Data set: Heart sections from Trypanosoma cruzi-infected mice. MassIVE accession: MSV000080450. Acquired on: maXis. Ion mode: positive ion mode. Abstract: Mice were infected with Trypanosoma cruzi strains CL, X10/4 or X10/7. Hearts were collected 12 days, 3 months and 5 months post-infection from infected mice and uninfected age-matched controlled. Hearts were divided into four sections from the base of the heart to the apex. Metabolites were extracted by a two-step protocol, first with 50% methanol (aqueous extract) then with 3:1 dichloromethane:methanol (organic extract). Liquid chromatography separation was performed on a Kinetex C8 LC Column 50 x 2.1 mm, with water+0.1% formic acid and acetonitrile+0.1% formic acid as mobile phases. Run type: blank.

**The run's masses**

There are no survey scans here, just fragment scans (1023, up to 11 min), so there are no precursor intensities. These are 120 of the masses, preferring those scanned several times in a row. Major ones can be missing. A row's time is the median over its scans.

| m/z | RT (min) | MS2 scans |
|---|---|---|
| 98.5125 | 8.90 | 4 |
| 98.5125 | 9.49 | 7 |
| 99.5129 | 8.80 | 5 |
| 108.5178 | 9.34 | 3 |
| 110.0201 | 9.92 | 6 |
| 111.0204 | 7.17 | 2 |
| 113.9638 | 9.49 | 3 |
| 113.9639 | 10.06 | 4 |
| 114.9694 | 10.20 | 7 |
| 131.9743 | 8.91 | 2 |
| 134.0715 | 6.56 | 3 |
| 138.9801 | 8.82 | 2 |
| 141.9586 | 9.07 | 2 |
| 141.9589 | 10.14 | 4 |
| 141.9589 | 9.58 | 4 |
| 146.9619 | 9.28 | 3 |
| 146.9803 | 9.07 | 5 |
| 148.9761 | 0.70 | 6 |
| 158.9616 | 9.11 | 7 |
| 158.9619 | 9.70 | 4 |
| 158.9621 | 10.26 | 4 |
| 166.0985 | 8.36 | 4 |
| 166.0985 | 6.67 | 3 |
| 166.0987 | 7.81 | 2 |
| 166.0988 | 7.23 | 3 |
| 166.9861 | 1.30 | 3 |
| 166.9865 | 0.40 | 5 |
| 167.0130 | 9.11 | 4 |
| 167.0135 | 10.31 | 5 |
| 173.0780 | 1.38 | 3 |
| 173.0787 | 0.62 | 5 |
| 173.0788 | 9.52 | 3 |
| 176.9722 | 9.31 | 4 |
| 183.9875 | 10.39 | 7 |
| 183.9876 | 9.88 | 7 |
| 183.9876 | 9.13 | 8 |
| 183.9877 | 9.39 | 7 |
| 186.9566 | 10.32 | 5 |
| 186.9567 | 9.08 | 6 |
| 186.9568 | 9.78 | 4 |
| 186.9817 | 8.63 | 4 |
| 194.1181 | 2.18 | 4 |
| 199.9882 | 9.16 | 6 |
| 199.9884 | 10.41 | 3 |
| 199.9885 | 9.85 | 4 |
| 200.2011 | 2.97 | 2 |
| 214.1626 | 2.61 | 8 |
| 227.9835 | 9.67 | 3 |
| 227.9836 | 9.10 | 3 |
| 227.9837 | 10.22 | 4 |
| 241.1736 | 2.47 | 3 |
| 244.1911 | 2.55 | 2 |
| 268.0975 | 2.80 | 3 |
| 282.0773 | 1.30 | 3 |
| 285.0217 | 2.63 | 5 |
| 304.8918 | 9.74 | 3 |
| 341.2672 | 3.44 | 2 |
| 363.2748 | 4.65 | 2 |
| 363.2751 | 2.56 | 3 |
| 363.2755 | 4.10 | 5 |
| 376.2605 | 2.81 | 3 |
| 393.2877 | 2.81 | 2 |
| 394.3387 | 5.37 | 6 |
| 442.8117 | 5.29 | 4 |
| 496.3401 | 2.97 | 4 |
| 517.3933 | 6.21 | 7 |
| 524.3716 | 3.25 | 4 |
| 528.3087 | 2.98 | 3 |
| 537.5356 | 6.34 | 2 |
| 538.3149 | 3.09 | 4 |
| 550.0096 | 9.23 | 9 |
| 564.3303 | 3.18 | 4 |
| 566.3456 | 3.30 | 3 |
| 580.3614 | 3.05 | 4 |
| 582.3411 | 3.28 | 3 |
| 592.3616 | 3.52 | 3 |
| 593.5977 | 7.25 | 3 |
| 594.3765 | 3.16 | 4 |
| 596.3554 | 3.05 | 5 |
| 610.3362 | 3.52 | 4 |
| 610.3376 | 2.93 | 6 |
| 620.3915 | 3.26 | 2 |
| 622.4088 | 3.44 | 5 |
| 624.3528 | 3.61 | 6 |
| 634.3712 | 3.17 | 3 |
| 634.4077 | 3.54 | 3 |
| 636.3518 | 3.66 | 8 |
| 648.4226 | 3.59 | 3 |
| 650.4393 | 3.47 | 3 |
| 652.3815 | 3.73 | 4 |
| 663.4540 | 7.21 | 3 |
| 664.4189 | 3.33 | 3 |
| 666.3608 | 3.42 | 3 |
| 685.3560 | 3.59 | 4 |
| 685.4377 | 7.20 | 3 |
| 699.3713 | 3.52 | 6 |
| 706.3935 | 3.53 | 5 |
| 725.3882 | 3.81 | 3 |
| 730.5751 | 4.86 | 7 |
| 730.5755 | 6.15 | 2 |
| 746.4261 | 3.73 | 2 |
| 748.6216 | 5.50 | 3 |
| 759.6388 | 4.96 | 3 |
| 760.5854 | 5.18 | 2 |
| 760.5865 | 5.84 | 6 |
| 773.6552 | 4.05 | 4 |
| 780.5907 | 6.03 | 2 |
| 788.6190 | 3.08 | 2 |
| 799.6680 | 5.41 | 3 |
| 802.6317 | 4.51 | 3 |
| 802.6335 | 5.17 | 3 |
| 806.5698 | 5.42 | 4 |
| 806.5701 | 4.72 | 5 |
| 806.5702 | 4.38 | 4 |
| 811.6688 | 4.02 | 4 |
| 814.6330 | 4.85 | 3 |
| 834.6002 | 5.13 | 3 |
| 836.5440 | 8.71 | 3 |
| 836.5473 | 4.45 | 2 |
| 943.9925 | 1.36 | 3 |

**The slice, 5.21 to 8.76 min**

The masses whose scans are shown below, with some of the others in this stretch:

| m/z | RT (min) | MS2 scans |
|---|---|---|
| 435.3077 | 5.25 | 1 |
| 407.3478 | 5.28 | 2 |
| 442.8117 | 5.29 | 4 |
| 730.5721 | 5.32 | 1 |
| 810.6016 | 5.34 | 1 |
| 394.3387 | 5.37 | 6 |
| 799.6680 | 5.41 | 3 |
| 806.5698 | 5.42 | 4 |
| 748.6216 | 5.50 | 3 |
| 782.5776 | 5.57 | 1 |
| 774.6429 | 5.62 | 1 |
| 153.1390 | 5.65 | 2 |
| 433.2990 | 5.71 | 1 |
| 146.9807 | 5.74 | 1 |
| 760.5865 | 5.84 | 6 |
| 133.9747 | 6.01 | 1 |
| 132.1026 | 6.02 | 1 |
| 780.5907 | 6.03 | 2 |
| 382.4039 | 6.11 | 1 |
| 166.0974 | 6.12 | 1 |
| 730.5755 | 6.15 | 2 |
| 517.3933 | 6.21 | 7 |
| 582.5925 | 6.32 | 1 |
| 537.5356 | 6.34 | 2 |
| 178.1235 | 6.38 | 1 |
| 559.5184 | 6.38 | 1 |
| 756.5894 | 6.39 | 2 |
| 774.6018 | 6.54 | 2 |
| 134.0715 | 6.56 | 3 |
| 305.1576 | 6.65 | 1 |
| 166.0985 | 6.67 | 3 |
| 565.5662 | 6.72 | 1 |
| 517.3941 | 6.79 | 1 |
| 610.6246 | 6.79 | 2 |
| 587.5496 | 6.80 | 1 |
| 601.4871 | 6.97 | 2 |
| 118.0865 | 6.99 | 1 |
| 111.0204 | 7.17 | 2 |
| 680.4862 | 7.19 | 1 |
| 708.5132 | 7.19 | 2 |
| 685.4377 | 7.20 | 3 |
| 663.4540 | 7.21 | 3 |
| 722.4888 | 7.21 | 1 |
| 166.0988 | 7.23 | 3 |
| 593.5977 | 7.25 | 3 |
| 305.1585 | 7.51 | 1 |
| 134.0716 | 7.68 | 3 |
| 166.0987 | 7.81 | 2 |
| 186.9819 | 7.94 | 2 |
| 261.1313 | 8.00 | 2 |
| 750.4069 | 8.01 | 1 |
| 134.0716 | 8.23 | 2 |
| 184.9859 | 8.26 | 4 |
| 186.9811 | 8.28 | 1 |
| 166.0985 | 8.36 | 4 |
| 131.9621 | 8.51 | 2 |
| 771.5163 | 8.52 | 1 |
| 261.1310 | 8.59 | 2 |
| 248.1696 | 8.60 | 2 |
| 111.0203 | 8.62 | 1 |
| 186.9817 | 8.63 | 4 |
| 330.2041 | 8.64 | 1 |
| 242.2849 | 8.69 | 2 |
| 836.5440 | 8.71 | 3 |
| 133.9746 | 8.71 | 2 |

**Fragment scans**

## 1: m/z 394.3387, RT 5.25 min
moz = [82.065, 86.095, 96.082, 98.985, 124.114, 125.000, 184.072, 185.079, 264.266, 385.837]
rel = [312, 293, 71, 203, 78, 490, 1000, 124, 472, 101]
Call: By mass alone: 96.082 C6H10N+, 86.095 C5H12N+, 82.065 C5H8N+. Formula: undetermined. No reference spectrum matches.

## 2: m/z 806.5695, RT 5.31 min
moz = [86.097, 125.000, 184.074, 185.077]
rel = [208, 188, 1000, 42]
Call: phosphatidylcholine; PC 38:6; C46H80NO8P; [M+H]+.
Peaks:
m/z 184.074 C5H15NO4P+
m/z 125.000 C2H6O4P+
m/z 86.097 C5H12N+

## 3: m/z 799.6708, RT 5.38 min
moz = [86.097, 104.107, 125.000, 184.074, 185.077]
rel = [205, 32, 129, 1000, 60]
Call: Lipid: SM 41:2;O2 (C46H91N2O6P, [M+H]+). Sum composition; the individual chains are not resolved.
Peaks:
m/z 184.074 C5H15NO4P+
m/z 125.000 C2H6O4P+
m/z 86.097 C5H12N+

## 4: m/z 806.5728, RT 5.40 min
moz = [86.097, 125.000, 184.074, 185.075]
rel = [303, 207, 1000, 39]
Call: [M+H]+ of PC 38:6, C46H80NO8P (rule-based lipid annotation).
Peaks:
m/z 184.074 C5H15NO4P+
m/z 125.000 C2H6O4P+
m/z 86.097 C5H12N+

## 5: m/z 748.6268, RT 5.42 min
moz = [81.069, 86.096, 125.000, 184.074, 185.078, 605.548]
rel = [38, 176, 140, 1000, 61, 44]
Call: Lipid PC O-34:0 (C42H86NO7P, [M+H]+); chains and positions are not fixed.
Peaks:
m/z 184.074 C5H15NO4P+
m/z 125.000 C2H6O4P+
m/z 86.096 C5H12N+

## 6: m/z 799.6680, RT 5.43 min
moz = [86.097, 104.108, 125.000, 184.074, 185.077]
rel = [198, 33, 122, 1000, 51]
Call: sphingomyelin; SM 41:2;O2; C46H91N2O6P; [M+H]+. Only the total of carbons and double bonds is known.
Peaks:
m/z 125.000 C2H6O4P+
m/z 86.097 C5H12N+

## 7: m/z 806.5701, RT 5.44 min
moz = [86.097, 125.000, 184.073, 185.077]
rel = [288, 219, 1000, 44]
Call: phosphatidylcholine; PC 38:6; C46H80NO8P; [M+H]+.
Peaks:
m/z 184.073 C5H15NO4P+
m/z 125.000 C2H6O4P+
m/z 86.097 C5H12N+

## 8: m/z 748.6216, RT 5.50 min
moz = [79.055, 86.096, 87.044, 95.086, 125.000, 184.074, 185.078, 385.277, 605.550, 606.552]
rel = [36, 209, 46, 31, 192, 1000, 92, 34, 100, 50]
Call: [M+H]+ of PC O-34:0, C42H86NO7P (rule-based lipid annotation).
Peaks:
m/z 605.550 C39H73O4+
m/z 184.074 C5H15NO4P+
m/z 125.000 C2H6O4P+
m/z 87.044 C4H7O2+
m/z 86.096 C5H12N+

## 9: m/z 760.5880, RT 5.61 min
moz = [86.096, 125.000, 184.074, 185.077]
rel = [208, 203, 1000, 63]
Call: phosphatidylcholine; PC 34:1; C42H82NO8P; [M+H]+. Only the total of carbons and double bonds is known.
Peaks:
m/z 125.000 C2H6O4P+
m/z 86.096 C5H12N+

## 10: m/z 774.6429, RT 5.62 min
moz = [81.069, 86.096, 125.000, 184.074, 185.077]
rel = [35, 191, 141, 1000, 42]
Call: Ion C44H89NO7P+, likely [M+H]+ of C44H88NO7P; structure open. Likely class: Glycerophospholipids.
Peaks:
m/z 125.000 C2H6O4P+
m/z 86.096 C5H12N+

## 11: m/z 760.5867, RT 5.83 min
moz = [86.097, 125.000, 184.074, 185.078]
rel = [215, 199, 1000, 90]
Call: Lipid: PC 34:1 (C42H82NO8P, [M+H]+).
Peaks:
m/z 184.074 C5H15NO4P+
m/z 125.000 C2H6O4P+
m/z 86.097 C5H12N+

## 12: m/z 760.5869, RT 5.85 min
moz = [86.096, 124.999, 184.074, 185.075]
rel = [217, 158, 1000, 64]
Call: phosphatidylcholine; PC 34:1; C42H82NO8P; [M+H]+.
Peaks:
m/z 184.074 C5H15NO4P+
m/z 124.999 C2H6O4P+
m/z 86.096 C5H12N+

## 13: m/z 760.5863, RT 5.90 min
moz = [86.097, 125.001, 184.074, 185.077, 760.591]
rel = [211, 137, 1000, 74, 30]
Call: PC 34:1, C42H82NO8P, [M+H]+; phosphatidylcholine by its class-specific fragments. Only the total of carbons and double bonds is known.
Peaks:
m/z 760.591 C42H83NO8P+ precursor
m/z 125.001 C2H6O4P+
m/z 86.097 C5H12N+

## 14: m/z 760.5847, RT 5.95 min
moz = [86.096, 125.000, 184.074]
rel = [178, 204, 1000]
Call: phosphatidylcholine; PC 34:1; C42H82NO8P; [M+H]+. Sum composition; the individual chains are not resolved.
Peaks:
m/z 125.000 C2H6O4P+
m/z 86.096 C5H12N+

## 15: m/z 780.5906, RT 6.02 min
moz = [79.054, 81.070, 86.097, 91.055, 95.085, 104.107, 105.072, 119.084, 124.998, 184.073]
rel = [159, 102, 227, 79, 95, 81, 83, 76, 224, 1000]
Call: Ion C45H83NO7P+, likely [M+H]+ of C45H82NO7P; structure open. Likely class: Glycerophospholipids.
Peaks:
m/z 184.073 C5H15NO4P+
m/z 104.107 C5H14NO+
m/z 95.085 C7H11+
m/z 91.055 C7H7+
m/z 86.097 C5H12N+
m/z 81.070 C6H9+
m/z 79.054 C6H7+

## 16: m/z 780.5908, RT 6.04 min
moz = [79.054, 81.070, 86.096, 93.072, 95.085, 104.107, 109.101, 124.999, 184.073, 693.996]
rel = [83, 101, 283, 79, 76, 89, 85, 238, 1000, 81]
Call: Ion formula probably C45H83NO7P+. Likely class: Glycerophospholipids.
Peaks:
m/z 184.073 C5H15NO4P+
m/z 124.999 C2H6O4P+
m/z 109.101 C8H13+
m/z 104.107 C5H14NO+
m/z 95.085 C7H11+
m/z 86.096 C5H12N+
m/z 81.070 C6H9+
m/z 79.054 C6H7+

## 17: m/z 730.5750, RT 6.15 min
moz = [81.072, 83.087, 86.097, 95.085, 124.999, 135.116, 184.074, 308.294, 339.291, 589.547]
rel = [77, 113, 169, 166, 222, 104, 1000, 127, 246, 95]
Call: Ion formula probably C41H81NO7P+. Likely class: Glycerophospholipids.
Peaks:
m/z 339.291 C21H39O3+
m/z 308.294 C20H38NO+
m/z 135.116 C10H15+
m/z 124.999 C2H6O4P+
m/z 95.085 C7H11+
m/z 86.097 C5H12N+
m/z 83.087 C6H11+

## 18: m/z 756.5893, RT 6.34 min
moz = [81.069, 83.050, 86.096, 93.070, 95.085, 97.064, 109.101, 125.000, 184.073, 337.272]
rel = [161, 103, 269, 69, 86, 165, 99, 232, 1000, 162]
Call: Ion formula probably C43H83NO7P+. Likely class: Glycerophospholipids.
Peaks:
m/z 337.272 C21H37O3+
m/z 184.073 C5H15NO4P+
m/z 125.000 C2H6O4P+
m/z 109.101 C8H13+
m/z 97.064 C6H9O+
m/z 95.085 C7H11+
m/z 93.070 C7H9+
m/z 86.096 C5H12N+
m/z 83.050 C5H7O+
m/z 81.069 C6H9+

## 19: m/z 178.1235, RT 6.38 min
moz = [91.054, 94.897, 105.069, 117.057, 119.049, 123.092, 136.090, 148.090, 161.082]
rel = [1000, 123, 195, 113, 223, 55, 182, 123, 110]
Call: Ion C11H16NO+, likely [M+H]+ of C11H15NO; structure open.
Peaks:
m/z 119.049 C8H7O+ loss of C3H9N
m/z 105.069 C8H9+ loss of C3H7NO
m/z 91.054 C7H7+ loss of C4H9NO

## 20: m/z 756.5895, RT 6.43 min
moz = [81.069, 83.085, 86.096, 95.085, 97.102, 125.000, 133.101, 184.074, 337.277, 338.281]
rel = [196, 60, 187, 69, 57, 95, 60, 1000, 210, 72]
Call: Ion formula C43H83NO7P+; adduct and structure open. Likely class: Glycerophospholipids.
Peaks:
m/z 133.101 C10H13+
m/z 125.000 C2H6O4P+
m/z 97.102 C7H13+
m/z 95.085 C7H11+
m/z 86.096 C5H12N+
m/z 83.085 C6H11+
m/z 81.069 C6H9+

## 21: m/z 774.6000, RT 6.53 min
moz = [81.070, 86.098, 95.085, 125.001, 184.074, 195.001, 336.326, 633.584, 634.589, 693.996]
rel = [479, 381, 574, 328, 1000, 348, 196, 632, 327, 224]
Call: Ion formula probably C43H85NO8P+. Likely class: Glycerophospholipids.
Peaks:
m/z 634.589 C37H81NO4P+ loss of C6H4O4
m/z 633.584 C41H77O4+ loss of C2H8NO4P
m/z 336.326 C22H42NO+
m/z 184.074 C5H15NO4P+
m/z 125.001 C2H6O4P+
m/z 95.085 C7H11+
m/z 86.098 C5H12N+
m/z 81.070 C6H9+

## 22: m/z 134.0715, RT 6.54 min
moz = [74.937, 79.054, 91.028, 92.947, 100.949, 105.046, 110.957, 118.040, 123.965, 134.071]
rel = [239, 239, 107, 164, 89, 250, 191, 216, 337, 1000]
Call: Ion formula probably C7H8N3+.

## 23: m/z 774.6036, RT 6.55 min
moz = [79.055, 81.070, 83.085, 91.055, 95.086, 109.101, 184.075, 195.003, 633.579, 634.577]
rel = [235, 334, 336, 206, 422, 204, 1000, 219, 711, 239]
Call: Ion formula C43H85NO8P+; adduct and structure open. Likely class: Glycerophospholipids.
Peaks:
m/z 634.577 C40H76NO4+ loss of C3H9O4P
m/z 633.579 C41H77O4+ loss of C2H8NO4P
m/z 109.101 C8H13+
m/z 95.086 C7H11+
m/z 91.055 C7H7+
m/z 83.085 C6H11+
m/z 81.070 C6H9+
m/z 79.055 C6H7+

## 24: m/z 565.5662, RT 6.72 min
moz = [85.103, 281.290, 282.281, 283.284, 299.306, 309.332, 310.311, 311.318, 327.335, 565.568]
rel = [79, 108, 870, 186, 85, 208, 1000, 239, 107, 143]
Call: Ion C36H73N2O2+, likely [M+H]+ of C36H72N2O2; structure open. Likely class: Fatty Acyls.
Peaks:
m/z 565.568 C36H73N2O2+ precursor
m/z 327.335 C20H43N2O+
m/z 310.311 C20H40NO+
m/z 299.306 C18H39N2O+
m/z 282.281 C18H36NO+
Candidates for C36H72N2O2 [M+H]+, with the chance of each:
N-[2-(hexadecanoylamino)ethyl]octadecanamide, CCCCCCCCCCCCCCCCCC(=O)NCCNC(=O)CCCCCCCCCCCCCCC: 0.59
other: 0.41

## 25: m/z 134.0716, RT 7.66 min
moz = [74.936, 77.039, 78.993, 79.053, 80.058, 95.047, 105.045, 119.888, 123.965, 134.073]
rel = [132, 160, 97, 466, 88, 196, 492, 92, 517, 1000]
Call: Ion C7H8N3+, likely [M+H]+ of C7H7N3; structure open.

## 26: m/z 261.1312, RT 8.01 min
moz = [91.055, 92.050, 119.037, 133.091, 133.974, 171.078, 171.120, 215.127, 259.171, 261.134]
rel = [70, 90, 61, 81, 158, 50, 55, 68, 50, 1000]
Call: Neutral losses: CH2O2 to 215.127. By mass alone: 92.050 C6H6N+, 91.055 C7H7+. Often a marker: 91.055 (benzyl or tropylium); isomers are possible. Formula: undetermined. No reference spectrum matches.

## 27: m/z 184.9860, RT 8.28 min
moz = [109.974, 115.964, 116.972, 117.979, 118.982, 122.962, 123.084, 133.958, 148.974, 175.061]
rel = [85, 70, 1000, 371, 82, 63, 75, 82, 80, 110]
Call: Reads as inorganic or metal-containing ion. This scan alone may not settle the call.

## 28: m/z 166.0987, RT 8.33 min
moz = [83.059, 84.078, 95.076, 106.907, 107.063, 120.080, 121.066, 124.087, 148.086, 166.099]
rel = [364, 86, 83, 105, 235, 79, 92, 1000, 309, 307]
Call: Ion C8H12N3O+, likely [M+H]+ of C8H11N3O; structure open. This scan alone may not settle the call.
Peaks:
m/z 166.099 C8H12N3O+ precursor
m/z 148.086 C8H10N3+ loss of H2O
m/z 124.087 C6H10N3+ loss of C2H2O
Candidates for C8H11N3O [M+H]+, with the chance of each:
N-(2,5-dimethylpyrimidin-4-yl)acetamide, CC(=O)Nc1nc(C)ncc1C (in silico): 0.07
CC(=O)Nc1cnc(C)nc1C (in silico): 0.03
CC(=O)Nc1nc(C)cnc1C (in silico): 0.03
other: 0.87

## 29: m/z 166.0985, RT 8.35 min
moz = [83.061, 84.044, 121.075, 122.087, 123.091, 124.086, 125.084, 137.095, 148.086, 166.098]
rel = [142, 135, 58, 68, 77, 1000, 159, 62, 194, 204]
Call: Ion C8H12N3O+, likely [M+H]+ of C8H11N3O; structure open. This scan alone may not settle the call.
Peaks:
m/z 166.098 C8H12N3O+ precursor
m/z 148.086 C8H10N3+ loss of H2O
m/z 124.086 C6H10N3+ loss of C2H2O
m/z 123.091 C7H11N2+ loss of HNCO
m/z 121.075 C7H9N2+ loss of CH3NO
m/z 84.044 C4H6NO+ loss of C4H6N2
m/z 83.061 C4H7N2+ loss of C4H5NO
Candidates for C8H11N3O [M+H]+, with the chance of each:
N-(2,5-dimethylpyrimidin-4-yl)acetamide, CC(=O)Nc1nc(C)ncc1C (in silico): 0.06
CC(=O)Nc1cnc(C)nc1C (in silico): 0.03
CC(=O)Nc1nc(C)cnc1C (in silico): 0.03
other: 0.88

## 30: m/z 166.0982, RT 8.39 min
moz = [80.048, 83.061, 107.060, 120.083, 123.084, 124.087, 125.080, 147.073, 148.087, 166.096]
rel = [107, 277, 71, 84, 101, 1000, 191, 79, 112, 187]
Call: Ion C8H12N3O+, likely [M+H]+ of C8H11N3O; structure open. This scan alone may not settle the call.
Peaks:
m/z 166.096 C8H12N3O+ precursor
m/z 148.087 C8H10N3+ loss of H2O
m/z 124.087 C6H10N3+ loss of C2H2O
m/z 107.060 C6H7N2+ loss of C2H5NO
m/z 83.061 C4H7N2+ loss of C4H5NO
m/z 80.048 C5H6N+ loss of C3H6N2O
Candidates for C8H11N3O [M+H]+, with the chance of each:
N-(2,5-dimethylpyrimidin-4-yl)acetamide, CC(=O)Nc1nc(C)ncc1C (in silico): 0.07
CC(=O)Nc1cnc(C)nc1C (in silico): 0.03
CC(=O)Nc1nc(C)cnc1C (in silico): 0.03
other: 0.87

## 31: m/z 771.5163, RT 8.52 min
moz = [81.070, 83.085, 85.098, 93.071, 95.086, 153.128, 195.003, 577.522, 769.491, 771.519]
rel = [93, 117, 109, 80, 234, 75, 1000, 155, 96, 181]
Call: Ion C40H77NaO10P+, likely [M+Na]+ of C40H77O10P; structure open. Likely class: Glycerophospholipids.
Peaks:
m/z 771.519 C40H77NaO10P+ precursor
m/z 195.003 C3H9NaO6P+
m/z 153.128 C10H17O+
m/z 95.086 C7H11+
m/z 93.071 C7H9+
m/z 83.085 C6H11+
m/z 81.070 C6H9+

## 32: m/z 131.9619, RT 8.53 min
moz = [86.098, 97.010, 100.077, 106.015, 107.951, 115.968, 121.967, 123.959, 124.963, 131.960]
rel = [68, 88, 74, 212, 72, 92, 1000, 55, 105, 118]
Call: Reads as inorganic or metal-containing ion.

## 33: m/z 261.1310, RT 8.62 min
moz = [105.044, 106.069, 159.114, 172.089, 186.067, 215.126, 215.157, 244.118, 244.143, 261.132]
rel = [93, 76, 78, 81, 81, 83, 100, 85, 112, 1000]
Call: Neutral losses: CH2O2 to 215.126. Formula: undetermined. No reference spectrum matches.

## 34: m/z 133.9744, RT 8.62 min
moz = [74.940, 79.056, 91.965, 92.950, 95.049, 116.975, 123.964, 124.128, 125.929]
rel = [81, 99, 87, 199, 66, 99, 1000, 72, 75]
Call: Reads as inorganic or metal-containing ion. This scan alone may not settle the call.

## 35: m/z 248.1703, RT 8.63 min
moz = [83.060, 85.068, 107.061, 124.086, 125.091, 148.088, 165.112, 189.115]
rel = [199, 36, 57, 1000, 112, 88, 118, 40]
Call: Ion formula C12H19N6+; adduct and structure open. What was isolated is the M+1 isotope of that ion.

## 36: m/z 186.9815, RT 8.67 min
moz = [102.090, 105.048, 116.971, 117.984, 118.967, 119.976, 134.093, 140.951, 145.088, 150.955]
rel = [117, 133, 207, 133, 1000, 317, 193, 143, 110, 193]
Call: Formula candidates: C5H3N2O4S+ 0.09. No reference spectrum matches.

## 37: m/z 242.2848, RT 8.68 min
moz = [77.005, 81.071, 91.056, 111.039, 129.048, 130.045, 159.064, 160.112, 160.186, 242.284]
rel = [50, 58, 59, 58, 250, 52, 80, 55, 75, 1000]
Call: Ion formula C16H36N+; adduct and structure open. This scan alone may not settle the call.

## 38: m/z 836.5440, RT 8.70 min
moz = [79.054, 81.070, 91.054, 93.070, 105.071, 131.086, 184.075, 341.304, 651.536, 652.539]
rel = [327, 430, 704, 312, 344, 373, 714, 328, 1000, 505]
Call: [M+H]+ of PS 40:6, C46H78NO10P (rule-based lipid annotation).
Peaks:
m/z 341.304 C21H41O3+
m/z 131.086 C10H11+
m/z 105.071 C8H9+
m/z 93.070 C7H9+
m/z 91.054 C7H7+
m/z 81.070 C6H9+
m/z 79.054 C6H7+

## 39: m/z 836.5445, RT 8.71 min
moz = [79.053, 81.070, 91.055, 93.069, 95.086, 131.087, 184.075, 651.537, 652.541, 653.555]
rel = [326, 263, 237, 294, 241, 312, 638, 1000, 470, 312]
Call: Ion C46H79NO10P+, likely [M+H]+ of C46H78NO10P; structure open. Likely class: Glycerophospholipids.
Peaks:
m/z 653.555 C43H73O4+ loss of C3H6NO6P
m/z 184.075 C12H10NO+
m/z 131.087 C10H11+
m/z 95.086 C7H11+
m/z 93.069 C7H9+
m/z 91.055 C7H7+
m/z 81.070 C6H9+
m/z 79.053 C6H7+

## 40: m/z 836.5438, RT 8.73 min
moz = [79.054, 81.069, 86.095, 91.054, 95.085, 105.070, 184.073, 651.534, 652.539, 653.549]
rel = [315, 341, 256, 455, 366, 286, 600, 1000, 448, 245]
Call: Ion C46H79NO10P+, likely [M+H]+ of C46H78NO10P; structure open. Likely class: Glycerophospholipids.
Peaks:
m/z 653.549 C43H73O4+ loss of C3H6NO6P
m/z 184.073 C5H15NO4P+
m/z 105.070 C8H9+
m/z 95.085 C7H11+
m/z 91.054 C7H7+
m/z 86.095 C5H12N+
m/z 81.069 C6H9+
m/z 79.054 C6H7+

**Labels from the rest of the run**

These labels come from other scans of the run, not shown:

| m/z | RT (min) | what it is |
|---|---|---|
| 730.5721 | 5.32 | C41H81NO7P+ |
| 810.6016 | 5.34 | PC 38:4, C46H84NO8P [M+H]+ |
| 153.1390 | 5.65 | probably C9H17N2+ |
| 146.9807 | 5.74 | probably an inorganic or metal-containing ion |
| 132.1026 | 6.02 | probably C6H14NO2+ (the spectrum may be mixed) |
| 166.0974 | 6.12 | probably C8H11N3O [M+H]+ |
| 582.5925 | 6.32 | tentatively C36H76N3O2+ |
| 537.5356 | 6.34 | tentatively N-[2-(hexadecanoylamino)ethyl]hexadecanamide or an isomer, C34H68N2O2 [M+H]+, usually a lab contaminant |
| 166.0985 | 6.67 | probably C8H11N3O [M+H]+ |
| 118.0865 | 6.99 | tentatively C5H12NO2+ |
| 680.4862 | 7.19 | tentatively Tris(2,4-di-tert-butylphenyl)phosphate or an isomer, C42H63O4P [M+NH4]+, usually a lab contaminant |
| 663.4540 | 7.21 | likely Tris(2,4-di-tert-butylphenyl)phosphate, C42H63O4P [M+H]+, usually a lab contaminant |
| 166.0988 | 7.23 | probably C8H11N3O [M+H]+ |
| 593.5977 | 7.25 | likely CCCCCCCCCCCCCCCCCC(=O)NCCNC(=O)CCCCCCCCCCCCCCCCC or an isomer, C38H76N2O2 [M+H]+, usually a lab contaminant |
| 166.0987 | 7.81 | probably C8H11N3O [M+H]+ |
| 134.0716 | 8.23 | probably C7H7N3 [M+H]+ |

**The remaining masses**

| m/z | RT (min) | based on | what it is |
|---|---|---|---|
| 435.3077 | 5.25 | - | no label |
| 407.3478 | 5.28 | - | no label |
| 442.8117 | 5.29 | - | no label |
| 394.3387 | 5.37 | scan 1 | no label |
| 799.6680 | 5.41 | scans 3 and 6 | SM 41:2;O2, C46H91N2O6P [M+H]+ |
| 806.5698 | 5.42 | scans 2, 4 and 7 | PC 38:6, C46H80NO8P [M+H]+ |
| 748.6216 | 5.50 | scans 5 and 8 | PC O-34:0, C42H86NO7P [M+H]+ |
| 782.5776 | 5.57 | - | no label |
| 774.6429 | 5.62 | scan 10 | probably C44H88NO7P [M+H]+ |
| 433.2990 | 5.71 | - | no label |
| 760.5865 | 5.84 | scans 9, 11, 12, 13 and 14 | PC 34:1, C42H82NO8P [M+H]+ |
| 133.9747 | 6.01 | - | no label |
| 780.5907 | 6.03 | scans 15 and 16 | probably C45H82NO7P [M+H]+ |
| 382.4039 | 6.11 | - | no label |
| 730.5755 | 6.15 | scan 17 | tentatively C41H81NO7P+ |
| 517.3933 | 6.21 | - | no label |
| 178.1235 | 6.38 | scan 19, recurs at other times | probably C11H15NO [M+H]+ (perhaps background, or a peak's tail) |
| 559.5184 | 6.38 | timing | probably [M+Na]+ of the molecule that gives 537.5356 (tentatively N-[2-(hexadecanoylamino)ethyl]hexadecanamide or an isomer), usually a lab contaminant |
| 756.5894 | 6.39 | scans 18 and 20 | tentatively C43H83NO7P+ |
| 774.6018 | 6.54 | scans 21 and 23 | tentatively C43H85NO8P+ |
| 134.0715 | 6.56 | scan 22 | tentatively C7H8N3+ |
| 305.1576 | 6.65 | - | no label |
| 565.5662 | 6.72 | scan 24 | probably C36H72N2O2 [M+H]+ |
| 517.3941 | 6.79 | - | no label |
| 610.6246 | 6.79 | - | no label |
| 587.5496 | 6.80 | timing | probably [M+Na]+ of the molecule that gives 565.5662 (C36H72N2O2) |
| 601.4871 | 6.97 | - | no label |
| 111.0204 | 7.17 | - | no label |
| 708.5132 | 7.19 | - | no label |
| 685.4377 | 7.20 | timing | probably [M+Na]+ of the molecule that gives 663.4540 (likely Tris(2,4-di-tert-butylphenyl)phosphate), usually a lab contaminant |
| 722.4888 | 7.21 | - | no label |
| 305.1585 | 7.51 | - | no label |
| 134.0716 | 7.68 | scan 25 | probably C7H7N3 [M+H]+ |
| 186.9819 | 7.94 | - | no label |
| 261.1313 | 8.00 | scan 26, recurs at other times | no label (perhaps background, or a peak's tail) |
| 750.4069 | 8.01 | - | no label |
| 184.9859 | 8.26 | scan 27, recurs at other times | probably an inorganic or metal-containing ion (perhaps background, or a peak's tail) |
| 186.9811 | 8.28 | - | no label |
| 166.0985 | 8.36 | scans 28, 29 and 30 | probably C8H11N3O [M+H]+ |
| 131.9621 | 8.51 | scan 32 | probably an inorganic or metal-containing ion |
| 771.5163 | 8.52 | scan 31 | probably C40H77O10P [M+Na]+ |
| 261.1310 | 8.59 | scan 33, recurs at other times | no label (perhaps background, or a peak's tail) |
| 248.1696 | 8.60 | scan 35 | perhaps an isotope peak of C12H19N6+ |
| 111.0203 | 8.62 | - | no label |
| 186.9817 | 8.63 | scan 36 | no label |
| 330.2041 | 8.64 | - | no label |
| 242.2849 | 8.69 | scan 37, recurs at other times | probably C16H36N+ (perhaps background, or a peak's tail) |
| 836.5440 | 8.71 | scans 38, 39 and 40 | PS 40:6, C46H78NO10P [M+H]+ |
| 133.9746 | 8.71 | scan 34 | probably an inorganic or metal-containing ion |

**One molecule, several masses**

- At 6.34 min, 2 masses probably come from one molecule, tentatively N-[2-(hexadecanoylamino)ethyl]hexadecanamide or an isomer (C34H68N2O2), usually a lab contaminant: 537.5356 [M+H]+ and 559.5184 [M+Na]+.
- At 6.72 min, 2 masses probably come from one molecule, C36H72N2O2: 565.5662 [M+H]+ and 587.5496 [M+Na]+.
- At 7.21 min, 2 masses probably come from one molecule, likely Tris(2,4-di-tert-butylphenyl)phosphate (C42H63O4P), usually a lab contaminant: 663.4540 [M+H]+ and 685.4377 [M+Na]+.